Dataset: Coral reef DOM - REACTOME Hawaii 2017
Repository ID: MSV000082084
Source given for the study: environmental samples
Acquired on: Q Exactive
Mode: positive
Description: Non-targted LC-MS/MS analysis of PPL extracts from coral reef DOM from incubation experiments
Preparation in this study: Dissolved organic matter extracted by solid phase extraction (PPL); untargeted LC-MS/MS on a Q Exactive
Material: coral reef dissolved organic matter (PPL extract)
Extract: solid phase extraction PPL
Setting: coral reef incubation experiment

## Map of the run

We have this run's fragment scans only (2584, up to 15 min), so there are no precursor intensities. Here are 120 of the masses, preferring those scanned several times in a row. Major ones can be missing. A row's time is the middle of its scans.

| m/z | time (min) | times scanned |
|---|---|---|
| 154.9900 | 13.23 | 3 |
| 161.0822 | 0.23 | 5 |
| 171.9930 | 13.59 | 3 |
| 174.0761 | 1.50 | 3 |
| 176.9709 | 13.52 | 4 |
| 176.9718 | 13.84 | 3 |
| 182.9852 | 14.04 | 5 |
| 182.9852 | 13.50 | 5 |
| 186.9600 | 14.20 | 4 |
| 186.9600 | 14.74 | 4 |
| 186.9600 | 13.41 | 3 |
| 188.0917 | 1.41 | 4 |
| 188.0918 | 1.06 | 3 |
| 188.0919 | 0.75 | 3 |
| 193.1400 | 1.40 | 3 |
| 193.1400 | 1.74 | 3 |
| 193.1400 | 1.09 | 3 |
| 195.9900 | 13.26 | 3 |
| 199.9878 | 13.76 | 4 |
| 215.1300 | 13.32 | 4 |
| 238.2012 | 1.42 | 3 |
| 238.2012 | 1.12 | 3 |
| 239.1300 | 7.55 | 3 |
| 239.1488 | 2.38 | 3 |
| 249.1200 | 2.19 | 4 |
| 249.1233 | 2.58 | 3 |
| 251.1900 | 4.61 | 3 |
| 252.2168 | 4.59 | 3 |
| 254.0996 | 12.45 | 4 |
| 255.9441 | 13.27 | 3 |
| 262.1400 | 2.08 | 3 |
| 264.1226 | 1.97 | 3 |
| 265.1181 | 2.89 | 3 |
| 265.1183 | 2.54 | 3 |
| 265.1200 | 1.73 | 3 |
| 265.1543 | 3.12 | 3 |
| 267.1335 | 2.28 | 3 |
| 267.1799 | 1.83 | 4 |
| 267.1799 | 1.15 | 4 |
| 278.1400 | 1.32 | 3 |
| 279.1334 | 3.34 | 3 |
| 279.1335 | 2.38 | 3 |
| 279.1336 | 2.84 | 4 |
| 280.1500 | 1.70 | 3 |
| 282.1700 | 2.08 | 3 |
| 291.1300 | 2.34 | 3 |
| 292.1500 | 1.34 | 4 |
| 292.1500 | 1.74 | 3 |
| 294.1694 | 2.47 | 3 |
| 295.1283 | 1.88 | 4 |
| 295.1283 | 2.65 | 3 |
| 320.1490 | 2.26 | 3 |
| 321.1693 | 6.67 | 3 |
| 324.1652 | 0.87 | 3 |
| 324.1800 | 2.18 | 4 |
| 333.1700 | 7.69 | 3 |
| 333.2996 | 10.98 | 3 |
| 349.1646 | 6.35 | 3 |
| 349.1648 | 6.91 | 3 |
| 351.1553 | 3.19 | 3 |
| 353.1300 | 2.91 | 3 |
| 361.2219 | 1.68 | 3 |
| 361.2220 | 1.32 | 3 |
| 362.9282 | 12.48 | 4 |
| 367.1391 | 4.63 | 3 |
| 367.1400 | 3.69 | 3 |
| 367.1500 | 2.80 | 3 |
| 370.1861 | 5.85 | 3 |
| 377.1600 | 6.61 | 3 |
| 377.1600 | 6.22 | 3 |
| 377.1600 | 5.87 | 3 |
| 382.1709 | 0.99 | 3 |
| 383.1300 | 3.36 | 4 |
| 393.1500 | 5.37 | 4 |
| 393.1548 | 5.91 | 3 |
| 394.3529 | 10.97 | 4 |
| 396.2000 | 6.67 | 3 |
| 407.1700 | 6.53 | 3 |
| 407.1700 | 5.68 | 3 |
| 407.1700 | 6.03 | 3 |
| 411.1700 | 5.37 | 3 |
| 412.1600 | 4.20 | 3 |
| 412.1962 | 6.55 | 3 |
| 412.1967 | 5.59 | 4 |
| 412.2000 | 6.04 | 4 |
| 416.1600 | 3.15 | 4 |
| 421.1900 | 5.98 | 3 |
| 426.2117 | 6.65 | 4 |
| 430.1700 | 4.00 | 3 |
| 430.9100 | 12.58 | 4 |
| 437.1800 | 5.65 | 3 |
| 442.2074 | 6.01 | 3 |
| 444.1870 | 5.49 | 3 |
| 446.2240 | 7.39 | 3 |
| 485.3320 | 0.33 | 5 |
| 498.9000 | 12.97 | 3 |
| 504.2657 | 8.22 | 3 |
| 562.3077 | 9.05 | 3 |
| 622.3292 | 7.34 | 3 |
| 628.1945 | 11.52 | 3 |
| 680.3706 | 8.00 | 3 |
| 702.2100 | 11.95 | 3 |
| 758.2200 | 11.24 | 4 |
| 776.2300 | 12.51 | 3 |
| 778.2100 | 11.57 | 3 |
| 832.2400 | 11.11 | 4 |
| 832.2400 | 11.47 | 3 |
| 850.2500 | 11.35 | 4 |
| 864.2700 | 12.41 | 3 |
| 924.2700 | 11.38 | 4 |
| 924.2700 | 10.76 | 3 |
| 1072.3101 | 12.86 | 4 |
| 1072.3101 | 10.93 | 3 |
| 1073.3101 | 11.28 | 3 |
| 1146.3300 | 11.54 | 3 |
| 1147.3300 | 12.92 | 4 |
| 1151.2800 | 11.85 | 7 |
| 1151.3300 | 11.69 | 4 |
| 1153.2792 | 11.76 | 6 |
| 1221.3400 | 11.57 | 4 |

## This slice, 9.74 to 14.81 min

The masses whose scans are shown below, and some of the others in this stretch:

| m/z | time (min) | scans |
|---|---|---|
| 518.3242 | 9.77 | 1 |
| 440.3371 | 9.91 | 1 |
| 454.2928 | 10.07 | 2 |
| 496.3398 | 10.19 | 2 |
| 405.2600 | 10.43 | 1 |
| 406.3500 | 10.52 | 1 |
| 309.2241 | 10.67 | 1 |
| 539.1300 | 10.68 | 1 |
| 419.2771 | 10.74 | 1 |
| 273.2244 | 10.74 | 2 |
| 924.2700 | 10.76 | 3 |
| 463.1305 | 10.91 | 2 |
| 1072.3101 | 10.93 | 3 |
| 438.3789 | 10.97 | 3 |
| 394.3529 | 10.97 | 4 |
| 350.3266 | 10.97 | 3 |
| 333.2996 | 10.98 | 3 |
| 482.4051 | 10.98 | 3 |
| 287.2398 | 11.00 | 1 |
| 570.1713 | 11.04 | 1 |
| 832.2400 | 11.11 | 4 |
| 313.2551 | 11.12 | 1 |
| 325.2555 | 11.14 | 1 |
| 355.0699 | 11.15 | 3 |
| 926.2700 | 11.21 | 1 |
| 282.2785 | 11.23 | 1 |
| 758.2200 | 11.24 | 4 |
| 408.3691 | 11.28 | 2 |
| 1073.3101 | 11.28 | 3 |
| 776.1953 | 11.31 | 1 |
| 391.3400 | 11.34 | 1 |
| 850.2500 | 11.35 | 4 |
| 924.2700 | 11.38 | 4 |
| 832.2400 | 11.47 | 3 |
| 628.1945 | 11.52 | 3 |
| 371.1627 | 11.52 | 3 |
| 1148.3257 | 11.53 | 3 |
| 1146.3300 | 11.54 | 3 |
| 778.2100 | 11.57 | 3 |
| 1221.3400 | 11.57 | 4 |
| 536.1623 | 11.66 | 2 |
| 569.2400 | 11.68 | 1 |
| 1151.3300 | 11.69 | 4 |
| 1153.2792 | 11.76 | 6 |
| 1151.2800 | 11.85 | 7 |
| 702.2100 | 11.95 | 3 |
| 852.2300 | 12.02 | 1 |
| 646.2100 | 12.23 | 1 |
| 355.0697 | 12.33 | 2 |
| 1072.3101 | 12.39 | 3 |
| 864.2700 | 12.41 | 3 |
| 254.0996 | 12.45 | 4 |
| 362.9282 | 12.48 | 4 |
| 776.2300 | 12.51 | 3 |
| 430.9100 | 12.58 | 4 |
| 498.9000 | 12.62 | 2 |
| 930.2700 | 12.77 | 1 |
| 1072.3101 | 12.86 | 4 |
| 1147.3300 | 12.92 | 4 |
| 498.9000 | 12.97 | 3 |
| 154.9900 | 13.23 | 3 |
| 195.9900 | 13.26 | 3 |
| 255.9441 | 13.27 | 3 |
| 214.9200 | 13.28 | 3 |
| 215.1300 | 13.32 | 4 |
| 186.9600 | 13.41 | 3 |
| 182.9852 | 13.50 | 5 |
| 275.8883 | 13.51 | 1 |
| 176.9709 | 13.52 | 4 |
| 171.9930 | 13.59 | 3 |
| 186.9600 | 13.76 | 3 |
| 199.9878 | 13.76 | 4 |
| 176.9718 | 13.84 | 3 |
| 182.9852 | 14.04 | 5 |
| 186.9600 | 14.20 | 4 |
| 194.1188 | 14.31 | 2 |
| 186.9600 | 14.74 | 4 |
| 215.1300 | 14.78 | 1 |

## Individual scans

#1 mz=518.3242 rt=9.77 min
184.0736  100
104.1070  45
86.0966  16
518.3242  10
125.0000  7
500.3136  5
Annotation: lysophosphatidylcholine; LPC 18:3; C26H48NO7P; [M+H]+.
Peak assignments: 86.0966: C5H12N+ | 104.1070: C5H14NO+ | 125.0000: C2H6O4P+ | 184.0736: C5H15NO4P+ | 500.3136: C26H47NO6P+ | 518.3242: C26H49NO7P+ (precursor)

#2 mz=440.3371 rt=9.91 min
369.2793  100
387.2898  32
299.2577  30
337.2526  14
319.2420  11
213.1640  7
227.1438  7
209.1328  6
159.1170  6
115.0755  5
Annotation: C25H42O5, [M+NH4]+: Cholic Acid, Methyl Ester or an isomer (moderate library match). COC(=O)CCC(C)C1CCC2C3C(O)CC4CC(O)CCC4(C)C3CC(O)C12C. Compound class: Lipids and lipid-like molecules > Steroids and steroid derivatives.
Peak assignments: 115.0755: C6H11O2+ | 159.1170: C12H15+ | 209.1328: C16H17+ | 213.1640: C16H21+ | 337.2526: C24H33O+ | 369.2793: C25H37O2+ | 387.2898: C25H39O3+

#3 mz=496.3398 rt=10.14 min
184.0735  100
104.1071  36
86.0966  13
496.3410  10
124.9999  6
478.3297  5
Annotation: lysophosphatidylcholine; LPC 16:0; C24H50NO7P; [M+H]+.
Peak assignments: 86.0966: C5H12N+ | 104.1071: C5H14NO+ | 124.9999: C2H6O4P+ | 184.0735: C5H15NO4P+ | 478.3297: C24H49NO6P+ | 496.3410: C24H51NO7P+ (precursor)

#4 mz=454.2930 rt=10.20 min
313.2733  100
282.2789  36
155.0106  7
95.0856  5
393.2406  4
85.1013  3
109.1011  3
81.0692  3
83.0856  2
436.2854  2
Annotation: Level 3: LPE 16:0 | C21H44NO7P | [M+H]+.
Peak assignments: 95.0856: C7H11+ | 155.0106: C3H8O5P+ | 282.2789: C18H36NO+ | 313.2733: C19H37O3+

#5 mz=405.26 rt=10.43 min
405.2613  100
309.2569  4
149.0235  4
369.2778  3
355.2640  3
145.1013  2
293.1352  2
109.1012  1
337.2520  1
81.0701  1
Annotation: By mass alone: 145.1013 C11H13+, 109.1012 C8H13+, 81.0701 C6H9+.

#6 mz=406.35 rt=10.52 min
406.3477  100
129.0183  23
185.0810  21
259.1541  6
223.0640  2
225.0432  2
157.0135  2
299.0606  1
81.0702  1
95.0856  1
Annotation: By mass alone: 157.0135 C6H5O5+, 95.0856 C7H11+, 81.0702 C6H9+.

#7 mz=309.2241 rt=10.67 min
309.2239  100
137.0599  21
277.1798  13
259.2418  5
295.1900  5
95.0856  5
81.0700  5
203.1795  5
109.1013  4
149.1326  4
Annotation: By mass alone: 149.1326 C11H17+, 109.1013 C8H13+, 95.0856 C7H11+, 81.0700 C6H9+.

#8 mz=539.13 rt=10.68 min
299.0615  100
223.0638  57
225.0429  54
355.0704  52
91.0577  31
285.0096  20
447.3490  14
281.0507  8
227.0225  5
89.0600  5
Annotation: Likely siloxane background ion. Confidence 0.95.

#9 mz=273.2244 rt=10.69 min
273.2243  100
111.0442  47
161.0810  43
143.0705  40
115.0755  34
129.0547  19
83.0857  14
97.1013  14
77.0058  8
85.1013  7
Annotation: By mass alone: 97.1013 C7H13+, 85.1013 C6H13+, 83.0857 C6H11+.

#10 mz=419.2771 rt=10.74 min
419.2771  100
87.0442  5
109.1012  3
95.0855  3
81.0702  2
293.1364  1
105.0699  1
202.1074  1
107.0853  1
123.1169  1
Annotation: By mass alone: 123.1169 C9H15+, 109.1012 C8H13+, 107.0853 C8H11+, 105.0699 C8H9+, 95.0855 C7H11+, 87.0442 C4H7O2+, 81.0702 C6H9+.

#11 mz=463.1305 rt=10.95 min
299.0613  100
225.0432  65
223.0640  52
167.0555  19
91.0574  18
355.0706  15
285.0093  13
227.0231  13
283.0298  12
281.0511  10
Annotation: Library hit: c1ccc(S(=O)(=O)N2C(C)CN(c3ccc(OC(F)(F)F)cc3)CC2C)c2c1CC(C(=O)O)C2; C23H25F3N2O5S; [M+H-2H2O]+.
Peak assignments: 91.0574: C4H11S+ | 283.0298: C15H9NO3S+• | 299.0613: C16H13NO3S+•

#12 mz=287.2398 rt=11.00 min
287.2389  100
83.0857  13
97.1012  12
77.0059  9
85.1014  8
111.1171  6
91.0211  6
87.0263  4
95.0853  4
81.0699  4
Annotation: By mass alone: 111.1171 C8H15+, 97.1012 C7H13+, 85.1014 C6H13+, 83.0857 C6H11+, 81.0699 C6H9+.

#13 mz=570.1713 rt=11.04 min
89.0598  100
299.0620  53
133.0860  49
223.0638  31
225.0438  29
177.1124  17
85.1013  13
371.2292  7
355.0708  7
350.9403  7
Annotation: By mass alone: 133.0860 C6H13O3+, 89.0598 C4H9O2+, 85.1013 C6H13+.

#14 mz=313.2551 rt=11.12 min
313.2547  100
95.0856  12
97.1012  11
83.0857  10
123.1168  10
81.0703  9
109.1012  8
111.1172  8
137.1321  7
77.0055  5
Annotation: By mass alone: 137.1321 C10H17+, 123.1168 C9H15+, 111.1172 C8H15+, 109.1012 C8H13+, 97.1012 C7H13+, 95.0856 C7H11+, 83.0857 C6H11+, 81.0703 C6H9+.

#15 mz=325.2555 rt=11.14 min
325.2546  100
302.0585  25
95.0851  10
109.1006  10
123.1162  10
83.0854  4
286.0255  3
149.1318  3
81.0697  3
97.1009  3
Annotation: By mass alone: 123.1162 C9H15+, 109.1006 C8H13+, 97.1009 C7H13+, 95.0851 C7H11+, 83.0854 C6H11+, 81.0697 C6H9+.

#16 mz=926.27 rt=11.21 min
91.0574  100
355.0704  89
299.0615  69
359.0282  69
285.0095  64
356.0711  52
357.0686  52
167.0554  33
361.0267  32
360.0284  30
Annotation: Likely siloxane background ion. Confidence 0.95.

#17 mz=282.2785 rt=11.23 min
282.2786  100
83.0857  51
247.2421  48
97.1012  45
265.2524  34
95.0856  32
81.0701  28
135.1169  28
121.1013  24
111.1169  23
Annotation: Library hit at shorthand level: FA 18:1 amide | C18H35NO | [M+H]+. Belongs to fatty acid amide.
Peak assignments: 81.0701: C6H9+ | 83.0857: C6H11+ | 95.0856: C7H11+ | 97.1012: C7H13+ | 111.1169: C8H15+ | 121.1013: C9H13+ | 135.1169: C10H15+ | 247.2421: C18H31+ | 265.2524: C18H33O+ | 282.2786: C18H36NO+ (precursor)

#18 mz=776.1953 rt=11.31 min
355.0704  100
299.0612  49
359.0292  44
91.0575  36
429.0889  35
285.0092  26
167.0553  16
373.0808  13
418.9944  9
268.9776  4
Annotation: Likely siloxane background ion. Confidence 0.95.

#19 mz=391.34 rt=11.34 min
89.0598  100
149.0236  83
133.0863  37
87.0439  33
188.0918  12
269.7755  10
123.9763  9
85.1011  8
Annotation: By mass alone: 133.0863 C6H13O3+, 89.0598 C4H9O2+, 87.0439 C4H7O2+, 85.1011 C6H13+.

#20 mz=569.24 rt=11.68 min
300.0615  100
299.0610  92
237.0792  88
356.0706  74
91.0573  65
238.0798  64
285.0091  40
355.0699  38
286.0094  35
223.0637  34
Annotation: No annotation.

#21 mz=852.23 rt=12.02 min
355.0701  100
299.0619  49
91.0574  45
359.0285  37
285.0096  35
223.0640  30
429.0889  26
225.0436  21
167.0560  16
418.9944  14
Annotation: Likely siloxane background ion. Confidence 0.95.

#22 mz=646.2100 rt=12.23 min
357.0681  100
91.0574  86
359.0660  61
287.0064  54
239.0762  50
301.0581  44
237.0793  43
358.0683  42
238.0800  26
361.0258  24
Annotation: No annotation.

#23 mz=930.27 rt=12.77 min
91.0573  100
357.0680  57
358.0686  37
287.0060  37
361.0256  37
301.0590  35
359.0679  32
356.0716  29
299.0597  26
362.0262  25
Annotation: Not annotated.

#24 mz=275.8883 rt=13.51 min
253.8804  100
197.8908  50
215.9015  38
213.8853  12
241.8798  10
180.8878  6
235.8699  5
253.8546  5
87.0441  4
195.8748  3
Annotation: Likely inorganic or metal-containing ion. Confidence 0.80.

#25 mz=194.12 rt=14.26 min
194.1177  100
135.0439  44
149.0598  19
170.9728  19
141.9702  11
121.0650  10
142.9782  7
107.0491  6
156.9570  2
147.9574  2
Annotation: Unassigned.

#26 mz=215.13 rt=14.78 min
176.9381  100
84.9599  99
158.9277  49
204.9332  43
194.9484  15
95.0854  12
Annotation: Likely inorganic or metal-containing ion. Confidence 0.80.

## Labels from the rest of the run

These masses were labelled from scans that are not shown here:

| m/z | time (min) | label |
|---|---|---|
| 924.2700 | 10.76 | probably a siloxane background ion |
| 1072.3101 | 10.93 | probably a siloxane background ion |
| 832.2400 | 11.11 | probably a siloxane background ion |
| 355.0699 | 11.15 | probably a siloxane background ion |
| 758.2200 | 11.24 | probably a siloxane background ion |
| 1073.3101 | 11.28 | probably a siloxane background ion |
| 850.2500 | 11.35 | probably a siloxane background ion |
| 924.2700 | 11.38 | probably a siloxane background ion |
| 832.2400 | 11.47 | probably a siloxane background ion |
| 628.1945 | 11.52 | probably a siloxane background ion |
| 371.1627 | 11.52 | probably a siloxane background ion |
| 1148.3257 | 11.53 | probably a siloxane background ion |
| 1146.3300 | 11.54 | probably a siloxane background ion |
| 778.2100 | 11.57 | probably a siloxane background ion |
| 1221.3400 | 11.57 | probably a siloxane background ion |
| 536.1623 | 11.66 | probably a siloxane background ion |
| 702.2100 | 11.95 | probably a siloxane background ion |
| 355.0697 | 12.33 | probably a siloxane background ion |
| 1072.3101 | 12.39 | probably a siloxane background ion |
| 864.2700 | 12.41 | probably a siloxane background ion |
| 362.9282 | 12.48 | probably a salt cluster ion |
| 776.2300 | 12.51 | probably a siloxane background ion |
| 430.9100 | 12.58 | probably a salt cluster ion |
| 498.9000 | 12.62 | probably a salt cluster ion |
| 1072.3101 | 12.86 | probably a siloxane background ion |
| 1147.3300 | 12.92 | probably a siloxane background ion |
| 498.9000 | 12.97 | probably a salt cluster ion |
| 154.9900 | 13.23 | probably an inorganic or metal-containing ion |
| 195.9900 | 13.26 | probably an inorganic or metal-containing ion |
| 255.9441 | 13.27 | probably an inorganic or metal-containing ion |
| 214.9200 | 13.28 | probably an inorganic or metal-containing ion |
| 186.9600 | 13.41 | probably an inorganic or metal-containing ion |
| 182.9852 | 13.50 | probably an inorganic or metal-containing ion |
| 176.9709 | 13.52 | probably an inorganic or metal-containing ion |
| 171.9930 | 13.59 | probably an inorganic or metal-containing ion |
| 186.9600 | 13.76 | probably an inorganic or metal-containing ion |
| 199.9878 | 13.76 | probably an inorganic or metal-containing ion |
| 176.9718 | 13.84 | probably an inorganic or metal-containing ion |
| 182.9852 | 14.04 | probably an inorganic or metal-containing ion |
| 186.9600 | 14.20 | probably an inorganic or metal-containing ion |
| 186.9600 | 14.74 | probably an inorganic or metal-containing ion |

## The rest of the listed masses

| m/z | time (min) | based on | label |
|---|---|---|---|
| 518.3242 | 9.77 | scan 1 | LPC 18:3, C26H48NO7P [M+H]+ |
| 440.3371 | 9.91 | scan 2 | tentatively Cholic Acid, Methyl Ester or an isomer, C25H42O5 [M+NH4]+ |
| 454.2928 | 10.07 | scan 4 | LPE 16:0, C21H44NO7P [M+H]+ |
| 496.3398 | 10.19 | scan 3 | LPC 16:0, C24H50NO7P [M+H]+ |
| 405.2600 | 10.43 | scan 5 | no label |
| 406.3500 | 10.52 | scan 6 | no label |
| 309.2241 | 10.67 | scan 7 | no label |
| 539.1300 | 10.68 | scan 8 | probably a siloxane background ion |
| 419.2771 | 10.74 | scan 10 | no label |
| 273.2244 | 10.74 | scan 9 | no label |
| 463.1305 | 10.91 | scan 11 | putatively CC1CN(c2ccc(OC(F)(F)F)cc2)CC(C)N1S(=O)(=O)c1cccc2c1CC(C(=O)O)C2, C23H25F3N2O5S [M+H-2H2O]+ |
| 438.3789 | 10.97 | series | likely an ethoxylated polymer, one of a series with steps of C2H4O |
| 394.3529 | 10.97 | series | likely an ethoxylated polymer, one of a series with steps of C2H4O |
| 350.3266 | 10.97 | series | likely an ethoxylated polymer, one of a series with steps of C2H4O |
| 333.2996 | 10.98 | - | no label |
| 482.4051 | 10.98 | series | likely an ethoxylated polymer, one of a series with steps of C2H4O |
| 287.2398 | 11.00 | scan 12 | no label |
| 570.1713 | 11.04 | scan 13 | no label |
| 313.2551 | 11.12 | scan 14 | no label |
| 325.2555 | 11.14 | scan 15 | no label |
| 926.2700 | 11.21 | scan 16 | probably a siloxane background ion |
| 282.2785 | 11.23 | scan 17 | putatively FA 18:1 amide, C18H35NO [M+H]+, usually a lab contaminant |
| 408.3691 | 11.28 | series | likely an ethoxylated polymer, one of a series with steps of C2H4O |
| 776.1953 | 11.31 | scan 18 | probably a siloxane background ion |
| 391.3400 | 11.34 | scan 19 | no label |
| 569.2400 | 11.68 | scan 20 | no label |
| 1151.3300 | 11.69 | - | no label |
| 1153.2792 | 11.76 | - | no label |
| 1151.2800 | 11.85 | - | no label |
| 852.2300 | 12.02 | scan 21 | probably a siloxane background ion |
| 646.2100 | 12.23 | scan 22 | no label |
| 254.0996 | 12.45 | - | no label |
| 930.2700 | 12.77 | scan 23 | no label |
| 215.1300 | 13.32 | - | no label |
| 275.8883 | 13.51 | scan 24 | probably an inorganic or metal-containing ion |
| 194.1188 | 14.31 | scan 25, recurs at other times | no label (perhaps background, or a peak's tail) |
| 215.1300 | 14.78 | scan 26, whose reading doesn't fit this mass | no label |